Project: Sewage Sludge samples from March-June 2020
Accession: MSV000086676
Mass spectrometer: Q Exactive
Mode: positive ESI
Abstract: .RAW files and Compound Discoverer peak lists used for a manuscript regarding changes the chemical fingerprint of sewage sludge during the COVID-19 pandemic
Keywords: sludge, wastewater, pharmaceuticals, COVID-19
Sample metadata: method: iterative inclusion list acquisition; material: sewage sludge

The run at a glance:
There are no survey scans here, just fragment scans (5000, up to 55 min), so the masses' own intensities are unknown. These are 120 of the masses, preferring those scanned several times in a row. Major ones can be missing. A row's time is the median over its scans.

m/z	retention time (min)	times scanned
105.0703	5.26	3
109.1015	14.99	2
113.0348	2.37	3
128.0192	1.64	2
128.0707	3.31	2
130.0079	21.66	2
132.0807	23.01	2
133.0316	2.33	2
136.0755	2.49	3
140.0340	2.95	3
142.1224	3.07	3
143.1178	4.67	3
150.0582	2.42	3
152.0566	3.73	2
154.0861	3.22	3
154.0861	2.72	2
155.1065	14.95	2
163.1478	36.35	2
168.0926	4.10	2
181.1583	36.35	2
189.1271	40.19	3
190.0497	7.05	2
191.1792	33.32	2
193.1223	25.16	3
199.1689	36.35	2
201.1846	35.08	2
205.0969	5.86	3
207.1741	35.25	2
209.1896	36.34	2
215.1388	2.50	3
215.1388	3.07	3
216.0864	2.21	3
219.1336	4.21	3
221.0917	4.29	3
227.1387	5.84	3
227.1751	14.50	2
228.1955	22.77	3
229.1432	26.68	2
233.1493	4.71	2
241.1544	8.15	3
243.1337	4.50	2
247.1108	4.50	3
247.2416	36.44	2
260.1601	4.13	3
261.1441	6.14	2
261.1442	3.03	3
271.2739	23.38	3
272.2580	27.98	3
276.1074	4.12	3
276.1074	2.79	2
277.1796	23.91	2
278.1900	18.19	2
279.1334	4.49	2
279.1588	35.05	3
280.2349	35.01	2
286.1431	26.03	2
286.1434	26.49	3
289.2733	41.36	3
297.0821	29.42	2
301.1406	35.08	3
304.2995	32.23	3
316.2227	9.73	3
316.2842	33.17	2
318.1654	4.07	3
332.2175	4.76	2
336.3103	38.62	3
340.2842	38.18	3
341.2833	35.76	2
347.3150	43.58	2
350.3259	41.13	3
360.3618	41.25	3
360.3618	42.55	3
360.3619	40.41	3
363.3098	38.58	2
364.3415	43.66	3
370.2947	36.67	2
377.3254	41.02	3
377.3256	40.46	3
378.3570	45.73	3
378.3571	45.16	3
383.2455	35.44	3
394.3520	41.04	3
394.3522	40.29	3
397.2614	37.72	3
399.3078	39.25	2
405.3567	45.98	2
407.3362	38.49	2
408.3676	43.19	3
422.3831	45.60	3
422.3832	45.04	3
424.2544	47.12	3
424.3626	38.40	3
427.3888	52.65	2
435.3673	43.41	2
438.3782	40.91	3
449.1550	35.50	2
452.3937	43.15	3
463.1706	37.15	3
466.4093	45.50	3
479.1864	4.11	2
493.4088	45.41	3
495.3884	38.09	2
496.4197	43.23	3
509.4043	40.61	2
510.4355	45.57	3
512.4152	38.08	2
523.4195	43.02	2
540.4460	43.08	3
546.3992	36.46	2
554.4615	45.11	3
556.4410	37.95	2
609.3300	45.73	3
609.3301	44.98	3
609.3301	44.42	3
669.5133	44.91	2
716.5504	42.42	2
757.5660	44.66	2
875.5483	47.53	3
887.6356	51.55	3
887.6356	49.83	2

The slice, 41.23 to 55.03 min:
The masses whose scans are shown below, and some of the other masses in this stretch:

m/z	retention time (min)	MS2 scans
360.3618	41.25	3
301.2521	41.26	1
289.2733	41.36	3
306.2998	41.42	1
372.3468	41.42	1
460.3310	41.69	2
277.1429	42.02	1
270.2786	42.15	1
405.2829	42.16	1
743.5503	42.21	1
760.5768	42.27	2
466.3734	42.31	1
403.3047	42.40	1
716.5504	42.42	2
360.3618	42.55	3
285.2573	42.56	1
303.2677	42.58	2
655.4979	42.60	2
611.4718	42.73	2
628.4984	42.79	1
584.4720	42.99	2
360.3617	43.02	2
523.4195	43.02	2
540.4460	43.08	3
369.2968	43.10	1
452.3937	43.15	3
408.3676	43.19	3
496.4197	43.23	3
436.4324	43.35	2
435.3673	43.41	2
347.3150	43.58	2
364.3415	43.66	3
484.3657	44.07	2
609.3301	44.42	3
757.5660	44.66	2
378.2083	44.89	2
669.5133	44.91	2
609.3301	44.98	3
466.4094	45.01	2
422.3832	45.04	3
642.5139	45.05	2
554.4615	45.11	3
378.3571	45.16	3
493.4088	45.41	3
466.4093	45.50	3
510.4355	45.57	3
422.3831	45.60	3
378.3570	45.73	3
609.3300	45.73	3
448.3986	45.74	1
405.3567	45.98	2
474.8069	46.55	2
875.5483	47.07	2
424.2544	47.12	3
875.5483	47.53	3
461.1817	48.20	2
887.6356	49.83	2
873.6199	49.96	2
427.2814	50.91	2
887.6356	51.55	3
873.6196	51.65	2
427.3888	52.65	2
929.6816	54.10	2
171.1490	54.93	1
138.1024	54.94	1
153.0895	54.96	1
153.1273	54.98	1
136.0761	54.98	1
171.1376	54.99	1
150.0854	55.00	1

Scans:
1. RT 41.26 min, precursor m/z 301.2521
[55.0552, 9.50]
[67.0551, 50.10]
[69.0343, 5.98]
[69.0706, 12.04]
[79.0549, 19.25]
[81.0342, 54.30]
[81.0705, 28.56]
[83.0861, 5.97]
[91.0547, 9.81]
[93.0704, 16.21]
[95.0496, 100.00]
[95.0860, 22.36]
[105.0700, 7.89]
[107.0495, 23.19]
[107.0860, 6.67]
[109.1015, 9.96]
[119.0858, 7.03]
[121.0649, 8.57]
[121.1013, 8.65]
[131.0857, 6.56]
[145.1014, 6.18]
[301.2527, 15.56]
Ion formula C21H33O+; adduct and structure open.
Peak assignments:
  55.0552: C4H7+
  67.0551: C5H7+
  69.0343: C4H5O+
  69.0706: C5H9+
  79.0549: C6H7+
  81.0342: C5H5O+
  81.0705: C6H9+
  83.0861: C6H11+
  91.0547: C7H7+
  93.0704: C7H9+
  95.0496: C6H7O+
  95.0860: C7H11+
  105.0700: C8H9+ (loss of C13H24O)
  107.0495: C7H7O+ (loss of C14H26)
  107.0860: C8H11+ (loss of C13H22O)
  109.1015: C8H13+ (loss of C13H20O)
  119.0858: C9H11+ (loss of C12H22O)
  121.0649: C8H9O+ (loss of C13H24)
  121.1013: C9H13+ (loss of C12H20O)
  131.0857: C10H11+ (loss of C11H22O)
  145.1014: C11H13+ (loss of C10H20O)
  301.2527: precursor
Structure candidates, most likely first:
  2-[(1E,8Z,11Z)-heptadeca-1,8,11-trienyl]furan, CCCCCC=CCC=CCCCCCC=Cc1ccco1 as [M+H]+, p=0.44
  1,4-Epoxy-16-hydroxyheneicos-1,3,12,14-tetraene, CCCCCC(O)C=CC=CCCCCCCCc1ccco1 as [M+H-H2O]+, p=0.09
  none of these, p=0.47

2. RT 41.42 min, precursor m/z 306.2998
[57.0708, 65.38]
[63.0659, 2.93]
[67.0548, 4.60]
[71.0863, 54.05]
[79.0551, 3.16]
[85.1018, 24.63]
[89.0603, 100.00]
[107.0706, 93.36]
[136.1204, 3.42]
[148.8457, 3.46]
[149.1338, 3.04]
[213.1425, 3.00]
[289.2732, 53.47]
Ion C17H40NO3+, likely [M+NH4]+ of C17H36O3; structure open. Likely class: Organooxygen compounds.
Peak assignments:
  57.0708: C4H9+
  67.0548: C5H7+
  71.0863: C5H11+
  85.1018: C6H13+
  107.0706: C4H11O3+ (loss of C13H29N)
Structure candidates for C17H36O3 [M+NH4]+, most likely first:
  2-(2-tridecoxyethoxy)ethanol, CCCCCCCCCCCCCOCCOCCO, p=0.16
  none of these, p=0.84

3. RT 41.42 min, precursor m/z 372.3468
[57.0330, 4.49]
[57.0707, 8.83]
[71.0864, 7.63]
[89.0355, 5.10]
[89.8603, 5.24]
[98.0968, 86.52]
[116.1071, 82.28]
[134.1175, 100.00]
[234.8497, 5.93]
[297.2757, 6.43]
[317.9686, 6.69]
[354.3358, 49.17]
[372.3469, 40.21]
Ion C22H46NO3+, likely [M+H]+ of C22H45NO3; structure open.
Peak assignments:
  57.0330: C3H5O+
  57.0707: C4H9+
  71.0864: C5H11+
  98.0968: C6H12N+
  116.1071: C6H14NO+
  134.1175: C6H16NO2+
  372.3469: precursor
Structure candidates for C22H45NO3 [M+H]+, most likely first:
  N,N-bis(2-hydroxypropyl)hexadecanamide, CCCCCCCCCCCCCCCC(=O)N(CC(C)O)CC(C)O, p=0.47
  none of these, p=0.53

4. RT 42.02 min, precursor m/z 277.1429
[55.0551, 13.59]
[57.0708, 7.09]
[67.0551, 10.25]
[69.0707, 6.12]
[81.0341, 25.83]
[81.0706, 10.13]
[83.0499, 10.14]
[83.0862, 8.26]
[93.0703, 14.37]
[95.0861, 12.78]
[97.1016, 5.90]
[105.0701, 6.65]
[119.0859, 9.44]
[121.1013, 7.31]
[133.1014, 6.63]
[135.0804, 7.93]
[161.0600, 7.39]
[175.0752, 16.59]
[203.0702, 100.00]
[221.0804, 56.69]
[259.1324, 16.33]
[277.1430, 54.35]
Ion formula C16H21O4+; adduct and structure open.
Peak assignments:
  55.0551: C4H7+
  57.0708: C4H9+
  67.0551: C5H7+
  69.0707: C5H9+
  81.0341: C5H5O+ (loss of C11H16O3)
  81.0706: C6H9+ (loss of C10H12O4)
  83.0499: C5H7O+ (loss of C11H14O3)
  83.0862: C6H11+ (loss of C10H10O4)
  93.0703: C7H9+ (loss of C9H12O4)
  95.0861: C7H11+ (loss of C9H10O4)
  97.1016: C7H13+ (loss of C9H8O4)
  105.0701: C8H9+ (loss of C8H12O4)
  119.0859: C9H11+ (loss of C7H10O4)
  121.1013: C9H13+ (loss of C7H8O4)
  133.1014: C10H13+ (loss of C6H8O4)
  135.0804: C9H11O+ (loss of C7H10O3)
  161.0600: C10H9O2+ (loss of C6H12O2)
  175.0752: C11H11O2+ (loss of C5H10O2)
  203.0702: C12H11O3+ (loss of C4H10O)
  277.1430: precursor

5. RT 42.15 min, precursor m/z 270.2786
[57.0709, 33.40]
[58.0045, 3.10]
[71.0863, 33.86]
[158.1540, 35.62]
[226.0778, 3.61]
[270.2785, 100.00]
Ion C17H36NO+, likely [M+H]+ of C17H35NO; structure open.
Peak assignments:
  57.0709: C4H9+
  71.0863: C5H11+ (loss of C12H25NO)
  158.1540: C9H20NO+ (loss of C8H16)
  270.2785: precursor
Structure candidates for C17H35NO [M+H]+, most likely first:
  N,N-bis(2-ethylhexyl)formamide, CCCCC(CC)CN(C=O)CC(CC)CCCC, p=0.24
  N,N-dioctylformamide, CCCCCCCCN(C=O)CCCCCCCC, p=0.06
  N-octylnonanamide, CCCCCCCCNC(=O)CCCCCCCC, p=0.04
  none of these, p=0.66

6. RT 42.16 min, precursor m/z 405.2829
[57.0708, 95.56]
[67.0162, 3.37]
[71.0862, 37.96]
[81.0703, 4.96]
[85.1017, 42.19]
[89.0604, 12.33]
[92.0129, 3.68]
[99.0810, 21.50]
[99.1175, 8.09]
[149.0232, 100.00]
Low-mass fragments fit 99.1175 C7H15+, 99.0810 C6H11O+, 89.0604 C4H9O2+, 85.1017 C6H13+.

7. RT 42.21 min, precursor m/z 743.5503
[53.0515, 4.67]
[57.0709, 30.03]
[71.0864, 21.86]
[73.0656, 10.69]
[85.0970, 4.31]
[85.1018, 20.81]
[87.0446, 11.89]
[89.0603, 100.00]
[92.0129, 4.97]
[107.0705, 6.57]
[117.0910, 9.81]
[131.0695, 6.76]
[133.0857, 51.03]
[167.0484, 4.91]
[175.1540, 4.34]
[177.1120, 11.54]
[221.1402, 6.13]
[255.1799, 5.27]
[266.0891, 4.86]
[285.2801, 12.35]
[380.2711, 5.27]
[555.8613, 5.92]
Ion C38H79O13+, likely [M+H]+ of C38H78O13; structure open. Likely class: Organooxygen compounds.
Peak assignments:
  57.0709: C4H9+
  71.0864: C5H11+
  73.0656: C4H9O+
  85.1018: C6H13+
  87.0446: C4H7O2+
  89.0603: C4H9O2+
  107.0705: C4H11O3+
  117.0910: C6H13O2+
  133.0857: C6H13O3+
  177.1120: C8H17O4+
  285.2801: C18H37O2+

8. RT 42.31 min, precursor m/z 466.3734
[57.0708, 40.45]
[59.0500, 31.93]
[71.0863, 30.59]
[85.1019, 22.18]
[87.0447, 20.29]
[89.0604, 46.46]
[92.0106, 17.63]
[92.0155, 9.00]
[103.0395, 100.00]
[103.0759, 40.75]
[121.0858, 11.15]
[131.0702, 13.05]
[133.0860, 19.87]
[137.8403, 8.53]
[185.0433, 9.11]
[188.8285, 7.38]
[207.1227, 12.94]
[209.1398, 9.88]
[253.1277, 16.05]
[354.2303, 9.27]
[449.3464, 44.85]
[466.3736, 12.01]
Best ion formula, uncertain: C24H52NO7+.
Peak assignments:
  57.0708: C4H9+
  59.0500: C3H7O+
  71.0863: C5H11+
  85.1019: C6H13+
  87.0447: C4H7O2+
  103.0395: C4H7O3+
  103.0759: C5H11O2+
  121.0858: C5H13O3+
  131.0702: C6H11O3+
  207.1227: C9H19O5+
  209.1398: C9H21O5+
  466.3736: precursor

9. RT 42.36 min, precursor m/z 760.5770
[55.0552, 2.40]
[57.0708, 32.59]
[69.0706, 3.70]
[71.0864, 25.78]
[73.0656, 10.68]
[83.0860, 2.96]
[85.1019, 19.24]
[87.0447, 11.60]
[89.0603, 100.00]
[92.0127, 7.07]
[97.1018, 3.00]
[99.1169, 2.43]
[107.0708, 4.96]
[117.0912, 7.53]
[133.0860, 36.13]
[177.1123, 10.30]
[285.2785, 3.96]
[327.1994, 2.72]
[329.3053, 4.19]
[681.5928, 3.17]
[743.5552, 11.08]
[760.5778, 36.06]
Appears at about the same time as scan 7, and the two masses fit one molecule, C38H78O13, as [M+H]+ there and [M+NH4]+ here. Tentatively CCCCCCCCCCCCCCOCCOCCOCCOCCOCCOCCOCCOCCOCCOCCOCCOCCO or a related isomer (C38H78O13, [M+NH4]+). Likely class: Organooxygen compounds.
Peak assignments:
  57.0708: C4H9+
  71.0864: C5H11+
  73.0656: C4H9O+
  85.1019: C6H13+
  87.0447: C4H7O2+
  89.0603: C4H9O2+
  107.0708: C4H11O3+
  117.0912: C6H13O2+
  133.0860: C6H13O3+
  177.1123: C8H17O4+
  329.3053: C20H41O3+
  743.5552: C38H79O13+ (loss of NH3)
  760.5778: precursor

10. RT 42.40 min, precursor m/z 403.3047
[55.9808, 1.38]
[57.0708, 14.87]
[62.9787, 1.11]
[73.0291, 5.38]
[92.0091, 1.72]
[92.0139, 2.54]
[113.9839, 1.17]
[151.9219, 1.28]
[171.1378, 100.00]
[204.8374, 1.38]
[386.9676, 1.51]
Ion formula C22H43O6+; adduct and structure open.
Peak assignments:
  57.0708: C4H9+
  73.0291: C3H5O2+
  171.1378: C10H19O2+
Structure candidates for C22H42O6 [M+H]+, most likely first:
  Triethylene glycol bis(2-ethylhexanoate), CCCCC(CC)C(=O)OCCOCCOCCOC(=O)C(CC)CCCC, p=0.46
  CCCCC(CC)C(=O)OC(C)OCCOC(C)OC(=O)C(CC)CCCC, p=0.03
  Span 40, CCCCCCCCCCCCCCCC(=O)OCC(O)C1OCC(O)C1O, p=0.03
  CCCC(CCC)C(=O)OCCOCCOCCOC(=O)C(CCC)CCC (in silico), p=0.03
  none of these, p=0.45

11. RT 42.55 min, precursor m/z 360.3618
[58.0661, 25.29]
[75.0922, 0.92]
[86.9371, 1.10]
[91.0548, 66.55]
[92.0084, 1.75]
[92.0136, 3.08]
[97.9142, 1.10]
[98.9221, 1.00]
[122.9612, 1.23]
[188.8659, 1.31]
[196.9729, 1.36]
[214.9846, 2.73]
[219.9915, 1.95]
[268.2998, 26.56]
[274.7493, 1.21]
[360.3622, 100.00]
[M]+ of C25H46N: Cetalkonium, CCCCCCCCCCCCCCCC[N+](C)(C)Cc1ccccc1, or an isomer much like it. Likely class: Benzene and substituted derivatives.
Peak assignments:
  58.0661: C3H8N+
  91.0548: C7H7+
  268.2998: C18H38N+ (loss of C7H8)
  360.3622: precursor

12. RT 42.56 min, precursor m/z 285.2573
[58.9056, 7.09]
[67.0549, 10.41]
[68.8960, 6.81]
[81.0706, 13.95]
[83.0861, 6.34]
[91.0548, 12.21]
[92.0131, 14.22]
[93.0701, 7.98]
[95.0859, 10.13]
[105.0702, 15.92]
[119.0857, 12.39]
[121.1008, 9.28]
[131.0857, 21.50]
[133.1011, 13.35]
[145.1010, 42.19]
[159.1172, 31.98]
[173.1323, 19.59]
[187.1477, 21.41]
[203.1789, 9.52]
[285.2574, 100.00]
Ion formula C21H33+; adduct and structure open.
Peak assignments:
  67.0549: C5H7+
  81.0706: C6H9+
  83.0861: C6H11+
  91.0548: C7H7+ (loss of C14H26)
  93.0701: C7H9+ (loss of C14H24)
  95.0859: C7H11+ (loss of C14H22)
  105.0702: C8H9+ (loss of C13H24)
  119.0857: C9H11+ (loss of C12H22)
  121.1008: C9H13+ (loss of C12H20)
  131.0857: C10H11+ (loss of C11H22)
  133.1011: C10H13+ (loss of C11H20)
  145.1010: C11H13+ (loss of C10H20)
  159.1172: C12H15+ (loss of C9H18)
  173.1323: C13H17+ (loss of C8H16)
  285.2574: precursor

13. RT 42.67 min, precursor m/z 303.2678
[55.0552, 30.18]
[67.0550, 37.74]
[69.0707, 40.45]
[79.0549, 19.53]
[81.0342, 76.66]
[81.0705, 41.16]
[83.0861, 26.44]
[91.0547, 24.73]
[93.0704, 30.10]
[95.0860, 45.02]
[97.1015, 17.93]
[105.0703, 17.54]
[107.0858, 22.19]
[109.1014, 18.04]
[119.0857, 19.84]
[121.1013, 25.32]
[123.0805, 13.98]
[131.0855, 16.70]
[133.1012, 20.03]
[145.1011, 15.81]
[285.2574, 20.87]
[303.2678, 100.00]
Ion formula C21H35O+; adduct and structure open.
Peak assignments:
  55.0552: C4H7+
  67.0550: C5H7+
  69.0707: C5H9+
  79.0549: C6H7+
  81.0342: C5H5O+
  81.0705: C6H9+
  83.0861: C6H11+
  91.0547: C7H7+
  93.0704: C7H9+
  95.0860: C7H11+
  97.1015: C7H13+
  105.0703: C8H9+ (loss of C13H26O)
  107.0858: C8H11+ (loss of C13H24O)
  109.1014: C8H13+ (loss of C13H22O)
  119.0857: C9H11+ (loss of C12H24O)
  121.1013: C9H13+ (loss of C12H22O)
  123.0805: C8H11O+ (loss of C13H24)
  131.0855: C10H11+ (loss of C11H24O)
  133.1012: C10H13+ (loss of C11H22O)
  145.1011: C11H13+ (loss of C10H22O)
  303.2678: precursor
Structure candidates for C21H34O [M+H]+, most likely first:
  2-[(8Z,11Z)-heptadeca-8,11-dienyl]furan, CCCCCC=CCC=CCCCCCCCc1ccco1, p=0.11
  none of these, p=0.89

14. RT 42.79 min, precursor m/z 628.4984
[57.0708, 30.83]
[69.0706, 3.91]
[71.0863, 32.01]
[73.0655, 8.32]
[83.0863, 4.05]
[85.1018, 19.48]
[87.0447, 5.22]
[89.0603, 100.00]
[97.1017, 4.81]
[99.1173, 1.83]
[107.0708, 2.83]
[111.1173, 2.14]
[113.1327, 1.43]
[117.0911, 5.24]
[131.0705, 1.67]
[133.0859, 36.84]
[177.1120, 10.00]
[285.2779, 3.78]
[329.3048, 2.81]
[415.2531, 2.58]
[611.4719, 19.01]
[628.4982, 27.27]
Ion C32H70NO10+, likely [M+NH4]+ of C32H66O10; structure open. Likely class: Organooxygen compounds.
Peak assignments:
  57.0708: C4H9+
  71.0863: C5H11+
  73.0655: C4H9O+
  83.0863: C6H11+
  85.1018: C6H13+
  87.0447: C4H7O2+
  89.0603: C4H9O2+
  97.1017: C7H13+
  117.0911: C6H13O2+
  133.0859: C6H13O3+
  177.1120: C8H17O4+
  628.4982: precursor
Structure candidates for C32H66O10 [M+NH4]+, most likely first:
  CCCCCCCCCCCCCCOCCOCCOCCOCCOCCOCCOCCOCCOCCO, p=0.50
  none of these, p=0.50

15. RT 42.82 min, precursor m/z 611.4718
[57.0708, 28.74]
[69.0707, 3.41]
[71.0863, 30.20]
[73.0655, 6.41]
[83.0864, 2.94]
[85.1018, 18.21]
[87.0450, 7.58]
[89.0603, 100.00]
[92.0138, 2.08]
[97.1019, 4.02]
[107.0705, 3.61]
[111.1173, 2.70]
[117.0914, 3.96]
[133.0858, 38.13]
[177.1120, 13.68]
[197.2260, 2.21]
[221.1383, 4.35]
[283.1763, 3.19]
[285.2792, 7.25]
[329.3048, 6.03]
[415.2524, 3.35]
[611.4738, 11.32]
Comes out with scan 14, and the two masses fit one molecule, C32H66O10, as [M+NH4]+ there and [M+H]+ here. Tentatively CCCCCCCCCCCCCCOCCOCCOCCOCCOCCOCCOCCOCCOCCO or a related isomer (C32H66O10, [M+H]+). Likely class: Organooxygen compounds.
Peak assignments:
  57.0708: C4H9+
  71.0863: C5H11+
  73.0655: C4H9O+
  85.1018: C6H13+
  87.0450: C4H7O2+
  89.0603: C4H9O2+
  97.1019: C7H13+
  133.0858: C6H13O3+
  177.1120: C8H17O4+
  221.1383: C10H21O5+
  285.2792: C18H37O2+
  611.4738: precursor

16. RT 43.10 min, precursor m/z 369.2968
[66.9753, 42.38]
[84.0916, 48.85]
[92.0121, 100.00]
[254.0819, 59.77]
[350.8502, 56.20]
Best ion formula, uncertain: C20H42NaO4+. This ion alone may not settle the call. Some main peaks are unassigned, so the spectrum may be mixed.

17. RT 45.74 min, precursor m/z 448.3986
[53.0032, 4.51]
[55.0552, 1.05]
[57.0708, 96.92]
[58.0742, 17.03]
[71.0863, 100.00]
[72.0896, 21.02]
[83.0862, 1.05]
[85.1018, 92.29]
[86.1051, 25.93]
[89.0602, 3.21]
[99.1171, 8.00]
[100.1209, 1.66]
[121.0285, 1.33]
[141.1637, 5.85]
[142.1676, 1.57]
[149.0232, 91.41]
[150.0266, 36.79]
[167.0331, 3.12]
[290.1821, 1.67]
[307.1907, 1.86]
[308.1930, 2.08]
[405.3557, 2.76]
Best ion formula, uncertain: C25H54NO5+. This ion alone may not settle the call.
Peak assignments:
  53.0032: C3HO+
  57.0708: C4H9+
  71.0863: C5H11+
  85.1018: C6H13+
  99.1171: C7H15+
  141.1637: C10H21+

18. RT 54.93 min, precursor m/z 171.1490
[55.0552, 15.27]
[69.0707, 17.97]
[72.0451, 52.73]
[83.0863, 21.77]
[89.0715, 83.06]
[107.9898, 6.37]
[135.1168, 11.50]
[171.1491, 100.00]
Ion C9H19N2O+, likely [M+H]+ of C9H18N2O; structure open.
Peak assignments:
  55.0552: C4H7+ (loss of C5H12N2O)
  69.0707: C5H9+ (loss of C4H10N2O)
  72.0451: C3H6NO+ (loss of C6H13N)
  83.0863: C6H11+ (loss of C3H8N2O)
  89.0715: C3H9N2O+ (loss of C6H10)
  171.1491: precursor
Structure candidates for C9H18N2O [M+H]+, most likely first:
  3-Cyclohexyl-1,1-dimethylurea, CN(C)C(=O)NC1CCCCC1, p=0.27
  none of these, p=0.73

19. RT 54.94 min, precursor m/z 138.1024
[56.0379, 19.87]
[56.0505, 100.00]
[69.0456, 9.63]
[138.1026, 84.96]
Ion C7H12N3+, likely [M+H]+ of C7H11N3; structure open. This scan alone may not settle the call.
Peak assignments:
  56.0505: C3H6N+ (loss of C4H6N2)
  69.0456: C3H5N2+ (loss of C4H7N)
  138.1026: precursor

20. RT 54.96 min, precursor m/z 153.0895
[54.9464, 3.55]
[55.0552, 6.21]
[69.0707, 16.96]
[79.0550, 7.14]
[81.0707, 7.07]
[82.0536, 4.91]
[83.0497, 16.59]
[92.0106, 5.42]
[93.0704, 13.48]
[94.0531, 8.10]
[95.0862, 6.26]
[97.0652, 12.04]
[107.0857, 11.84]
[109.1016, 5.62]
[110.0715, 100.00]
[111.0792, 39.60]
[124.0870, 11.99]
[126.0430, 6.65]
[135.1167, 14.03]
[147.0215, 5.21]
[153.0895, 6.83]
Precursor loses C2H2O to 111.0792, CH2O2 to 107.0857. Low-mass fragments fit 124.0870 C6H10N3+, 110.0715 C5H8N3+, 109.1016 C8H13+, 107.0857 C8H11+, 97.0652 C6H9O+, 83.0497 C5H7O+.

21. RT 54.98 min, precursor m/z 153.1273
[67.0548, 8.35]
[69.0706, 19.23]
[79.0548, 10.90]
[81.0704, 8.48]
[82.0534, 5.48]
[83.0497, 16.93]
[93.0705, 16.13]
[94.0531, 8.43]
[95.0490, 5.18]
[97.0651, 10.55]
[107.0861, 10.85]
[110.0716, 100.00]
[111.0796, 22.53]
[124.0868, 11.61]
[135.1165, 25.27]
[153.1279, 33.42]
Ion formula C10H17O+; adduct and structure open.

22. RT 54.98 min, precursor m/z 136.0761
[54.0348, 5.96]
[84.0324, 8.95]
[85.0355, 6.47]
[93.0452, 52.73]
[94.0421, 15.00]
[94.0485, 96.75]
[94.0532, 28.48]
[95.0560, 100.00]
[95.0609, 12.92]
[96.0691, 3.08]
Low-mass fragments fit 95.0609 C5H7N2+, 93.0452 C5H5N2+.

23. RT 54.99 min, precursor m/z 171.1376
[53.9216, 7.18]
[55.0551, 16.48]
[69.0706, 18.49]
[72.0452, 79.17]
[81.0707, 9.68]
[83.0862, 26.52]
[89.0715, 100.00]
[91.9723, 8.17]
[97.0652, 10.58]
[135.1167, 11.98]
Ion C10H19O2+, likely [M+H]+ of C10H18O2; structure open.

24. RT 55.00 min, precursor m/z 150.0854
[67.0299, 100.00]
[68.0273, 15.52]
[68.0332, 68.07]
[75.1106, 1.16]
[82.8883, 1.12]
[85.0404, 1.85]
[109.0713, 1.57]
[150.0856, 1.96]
Best ion formula, uncertain: C7H9N4+. What was isolated is the M+1 isotope of that ion.

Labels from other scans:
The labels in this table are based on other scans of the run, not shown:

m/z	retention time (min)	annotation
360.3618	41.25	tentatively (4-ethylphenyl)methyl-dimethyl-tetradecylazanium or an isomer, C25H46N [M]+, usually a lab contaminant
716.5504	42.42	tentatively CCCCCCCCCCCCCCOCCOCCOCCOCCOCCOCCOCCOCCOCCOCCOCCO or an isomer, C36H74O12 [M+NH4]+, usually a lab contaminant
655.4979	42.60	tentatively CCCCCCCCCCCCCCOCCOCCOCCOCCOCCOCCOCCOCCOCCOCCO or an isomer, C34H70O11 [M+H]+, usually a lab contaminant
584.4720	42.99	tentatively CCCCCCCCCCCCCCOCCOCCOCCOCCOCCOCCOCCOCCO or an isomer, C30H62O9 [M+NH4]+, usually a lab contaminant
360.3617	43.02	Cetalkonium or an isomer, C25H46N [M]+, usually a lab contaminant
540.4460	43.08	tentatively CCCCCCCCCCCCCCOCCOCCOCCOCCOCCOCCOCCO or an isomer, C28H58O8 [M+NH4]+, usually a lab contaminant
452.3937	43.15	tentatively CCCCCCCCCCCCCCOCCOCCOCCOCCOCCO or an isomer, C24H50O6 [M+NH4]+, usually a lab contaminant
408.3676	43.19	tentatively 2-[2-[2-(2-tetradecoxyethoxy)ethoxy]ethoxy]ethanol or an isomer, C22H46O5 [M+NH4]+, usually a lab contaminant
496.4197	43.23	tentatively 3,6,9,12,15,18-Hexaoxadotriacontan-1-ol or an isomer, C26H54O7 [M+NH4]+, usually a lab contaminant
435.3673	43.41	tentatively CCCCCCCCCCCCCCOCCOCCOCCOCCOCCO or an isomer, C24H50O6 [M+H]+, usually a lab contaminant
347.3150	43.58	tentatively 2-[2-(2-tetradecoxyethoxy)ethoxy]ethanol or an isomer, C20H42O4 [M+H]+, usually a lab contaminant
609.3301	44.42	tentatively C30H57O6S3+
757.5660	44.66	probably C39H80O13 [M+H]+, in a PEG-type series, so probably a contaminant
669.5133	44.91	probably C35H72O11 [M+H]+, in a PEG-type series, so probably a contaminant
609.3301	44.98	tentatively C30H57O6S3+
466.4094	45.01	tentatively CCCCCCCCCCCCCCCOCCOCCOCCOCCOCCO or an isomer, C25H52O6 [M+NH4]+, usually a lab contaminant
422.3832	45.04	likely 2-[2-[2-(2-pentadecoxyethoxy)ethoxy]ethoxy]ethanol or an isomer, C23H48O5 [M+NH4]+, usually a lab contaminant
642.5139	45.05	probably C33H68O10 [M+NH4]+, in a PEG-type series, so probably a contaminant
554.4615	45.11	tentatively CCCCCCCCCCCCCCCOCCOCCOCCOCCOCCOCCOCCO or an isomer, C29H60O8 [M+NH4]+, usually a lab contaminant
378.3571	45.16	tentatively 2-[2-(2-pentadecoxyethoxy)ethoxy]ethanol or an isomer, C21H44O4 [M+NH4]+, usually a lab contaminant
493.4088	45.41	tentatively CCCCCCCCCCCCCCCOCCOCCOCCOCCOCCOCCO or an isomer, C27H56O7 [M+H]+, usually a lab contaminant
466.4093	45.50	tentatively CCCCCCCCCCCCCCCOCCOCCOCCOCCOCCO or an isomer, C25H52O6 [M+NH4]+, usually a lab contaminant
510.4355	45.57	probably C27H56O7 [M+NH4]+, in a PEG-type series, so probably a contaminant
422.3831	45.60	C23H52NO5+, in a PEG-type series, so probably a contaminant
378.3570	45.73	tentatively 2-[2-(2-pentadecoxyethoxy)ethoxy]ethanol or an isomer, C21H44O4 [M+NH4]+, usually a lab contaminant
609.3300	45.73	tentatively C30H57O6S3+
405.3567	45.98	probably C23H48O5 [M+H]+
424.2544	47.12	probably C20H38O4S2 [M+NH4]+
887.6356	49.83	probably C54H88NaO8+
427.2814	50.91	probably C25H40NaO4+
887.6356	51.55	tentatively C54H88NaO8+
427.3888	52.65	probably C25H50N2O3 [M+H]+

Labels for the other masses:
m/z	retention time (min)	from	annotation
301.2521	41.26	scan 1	C21H33O+
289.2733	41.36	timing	probably [M+H]+ of the molecule that gives 306.2998 (C17H36O3), in a PEG-type series, so probably a contaminant
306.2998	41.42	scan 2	probably C17H36O3 [M+NH4]+, in a PEG-type series, so probably a contaminant
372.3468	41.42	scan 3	probably C22H45NO3 [M+H]+
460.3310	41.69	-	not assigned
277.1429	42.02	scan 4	C16H21O4+
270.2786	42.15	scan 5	probably C17H35NO [M+H]+
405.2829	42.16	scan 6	not assigned
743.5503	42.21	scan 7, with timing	probably [M+H]+ of the molecule that gives 760.5768 (C38H78O13), usually a lab contaminant
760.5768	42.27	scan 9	tentatively CCCCCCCCCCCCCCOCCOCCOCCOCCOCCOCCOCCOCCOCCOCCOCCOCCO or an isomer, C38H78O13 [M+NH4]+, usually a lab contaminant
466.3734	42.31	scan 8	tentatively C24H52NO7+
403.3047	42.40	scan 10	C22H43O6+
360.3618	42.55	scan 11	Cetalkonium or an isomer, C25H46N [M]+, usually a lab contaminant
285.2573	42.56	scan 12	C21H33+
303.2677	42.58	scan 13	C21H35O+
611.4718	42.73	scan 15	tentatively CCCCCCCCCCCCCCOCCOCCOCCOCCOCCOCCOCCOCCOCCO or an isomer, C32H66O10 [M+H]+, usually a lab contaminant
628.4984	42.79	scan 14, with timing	probably [M+NH4]+ of the molecule that gives 611.4718 (tentatively CCCCCCCCCCCCCCOCCOCCOCCOCCOCCOCCOCCOCCOCCO or an isomer), usually a lab contaminant
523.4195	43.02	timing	probably [M+H]+ of the molecule that gives 540.4460 (tentatively CCCCCCCCCCCCCCOCCOCCOCCOCCOCCOCCOCCO or an isomer), usually a lab contaminant
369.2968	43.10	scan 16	tentatively C20H42NaO4+ (the spectrum may be mixed)
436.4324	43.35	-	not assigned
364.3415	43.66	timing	probably [M+NH4]+ of the molecule that gives 347.3150 (tentatively 2-[2-(2-tetradecoxyethoxy)ethoxy]ethanol or an isomer), usually a lab contaminant
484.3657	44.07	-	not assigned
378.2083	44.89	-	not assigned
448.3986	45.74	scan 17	tentatively C25H54NO5+
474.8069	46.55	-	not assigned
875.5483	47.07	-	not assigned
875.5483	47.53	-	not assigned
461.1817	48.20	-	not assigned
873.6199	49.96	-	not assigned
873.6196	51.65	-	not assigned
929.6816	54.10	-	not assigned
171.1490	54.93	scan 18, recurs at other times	probably C9H18N2O [M+H]+ (perhaps background, or a peak's tail)
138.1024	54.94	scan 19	probably C7H11N3 [M+H]+
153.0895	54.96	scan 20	not assigned
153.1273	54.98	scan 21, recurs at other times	probably C10H17O+ (perhaps background, or a peak's tail)
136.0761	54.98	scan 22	not assigned
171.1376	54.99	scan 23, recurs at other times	probably C10H18O2 [M+H]+ (perhaps background, or a peak's tail)
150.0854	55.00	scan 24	perhaps an isotope peak of C7H9N4+

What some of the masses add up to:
- At 41.42 min, 2 masses probably come from one molecule, C17H36O3, in a PEG-type series, so probably a contaminant: 306.2998 [M+NH4]+ and 289.2733 [M+H]+.
- At 42.27 min, 2 masses probably come from one molecule, tentatively CCCCCCCCCCCCCCOCCOCCOCCOCCOCCOCCOCCOCCOCCOCCOCCOCCO or an isomer (C38H78O13), usually a lab contaminant: 760.5768 [M+NH4]+ and 743.5503 [M+H]+.
- At 42.73 min, 2 masses probably come from one molecule, tentatively CCCCCCCCCCCCCCOCCOCCOCCOCCOCCOCCOCCOCCOCCO or an isomer (C32H66O10), usually a lab contaminant: 611.4718 [M+H]+ and 628.4984 [M+NH4]+.
- At 43.08 min, 2 masses probably come from one molecule, tentatively CCCCCCCCCCCCCCOCCOCCOCCOCCOCCOCCOCCO or an isomer (C28H58O8), usually a lab contaminant: 540.4460 [M+NH4]+ and 523.4195 [M+H]+.
- At 43.58 min, 2 masses probably come from one molecule, tentatively 2-[2-(2-tetradecoxyethoxy)ethoxy]ethanol or an isomer (C20H42O4), usually a lab contaminant: 347.3150 [M+H]+ and 364.3415 [M+NH4]+.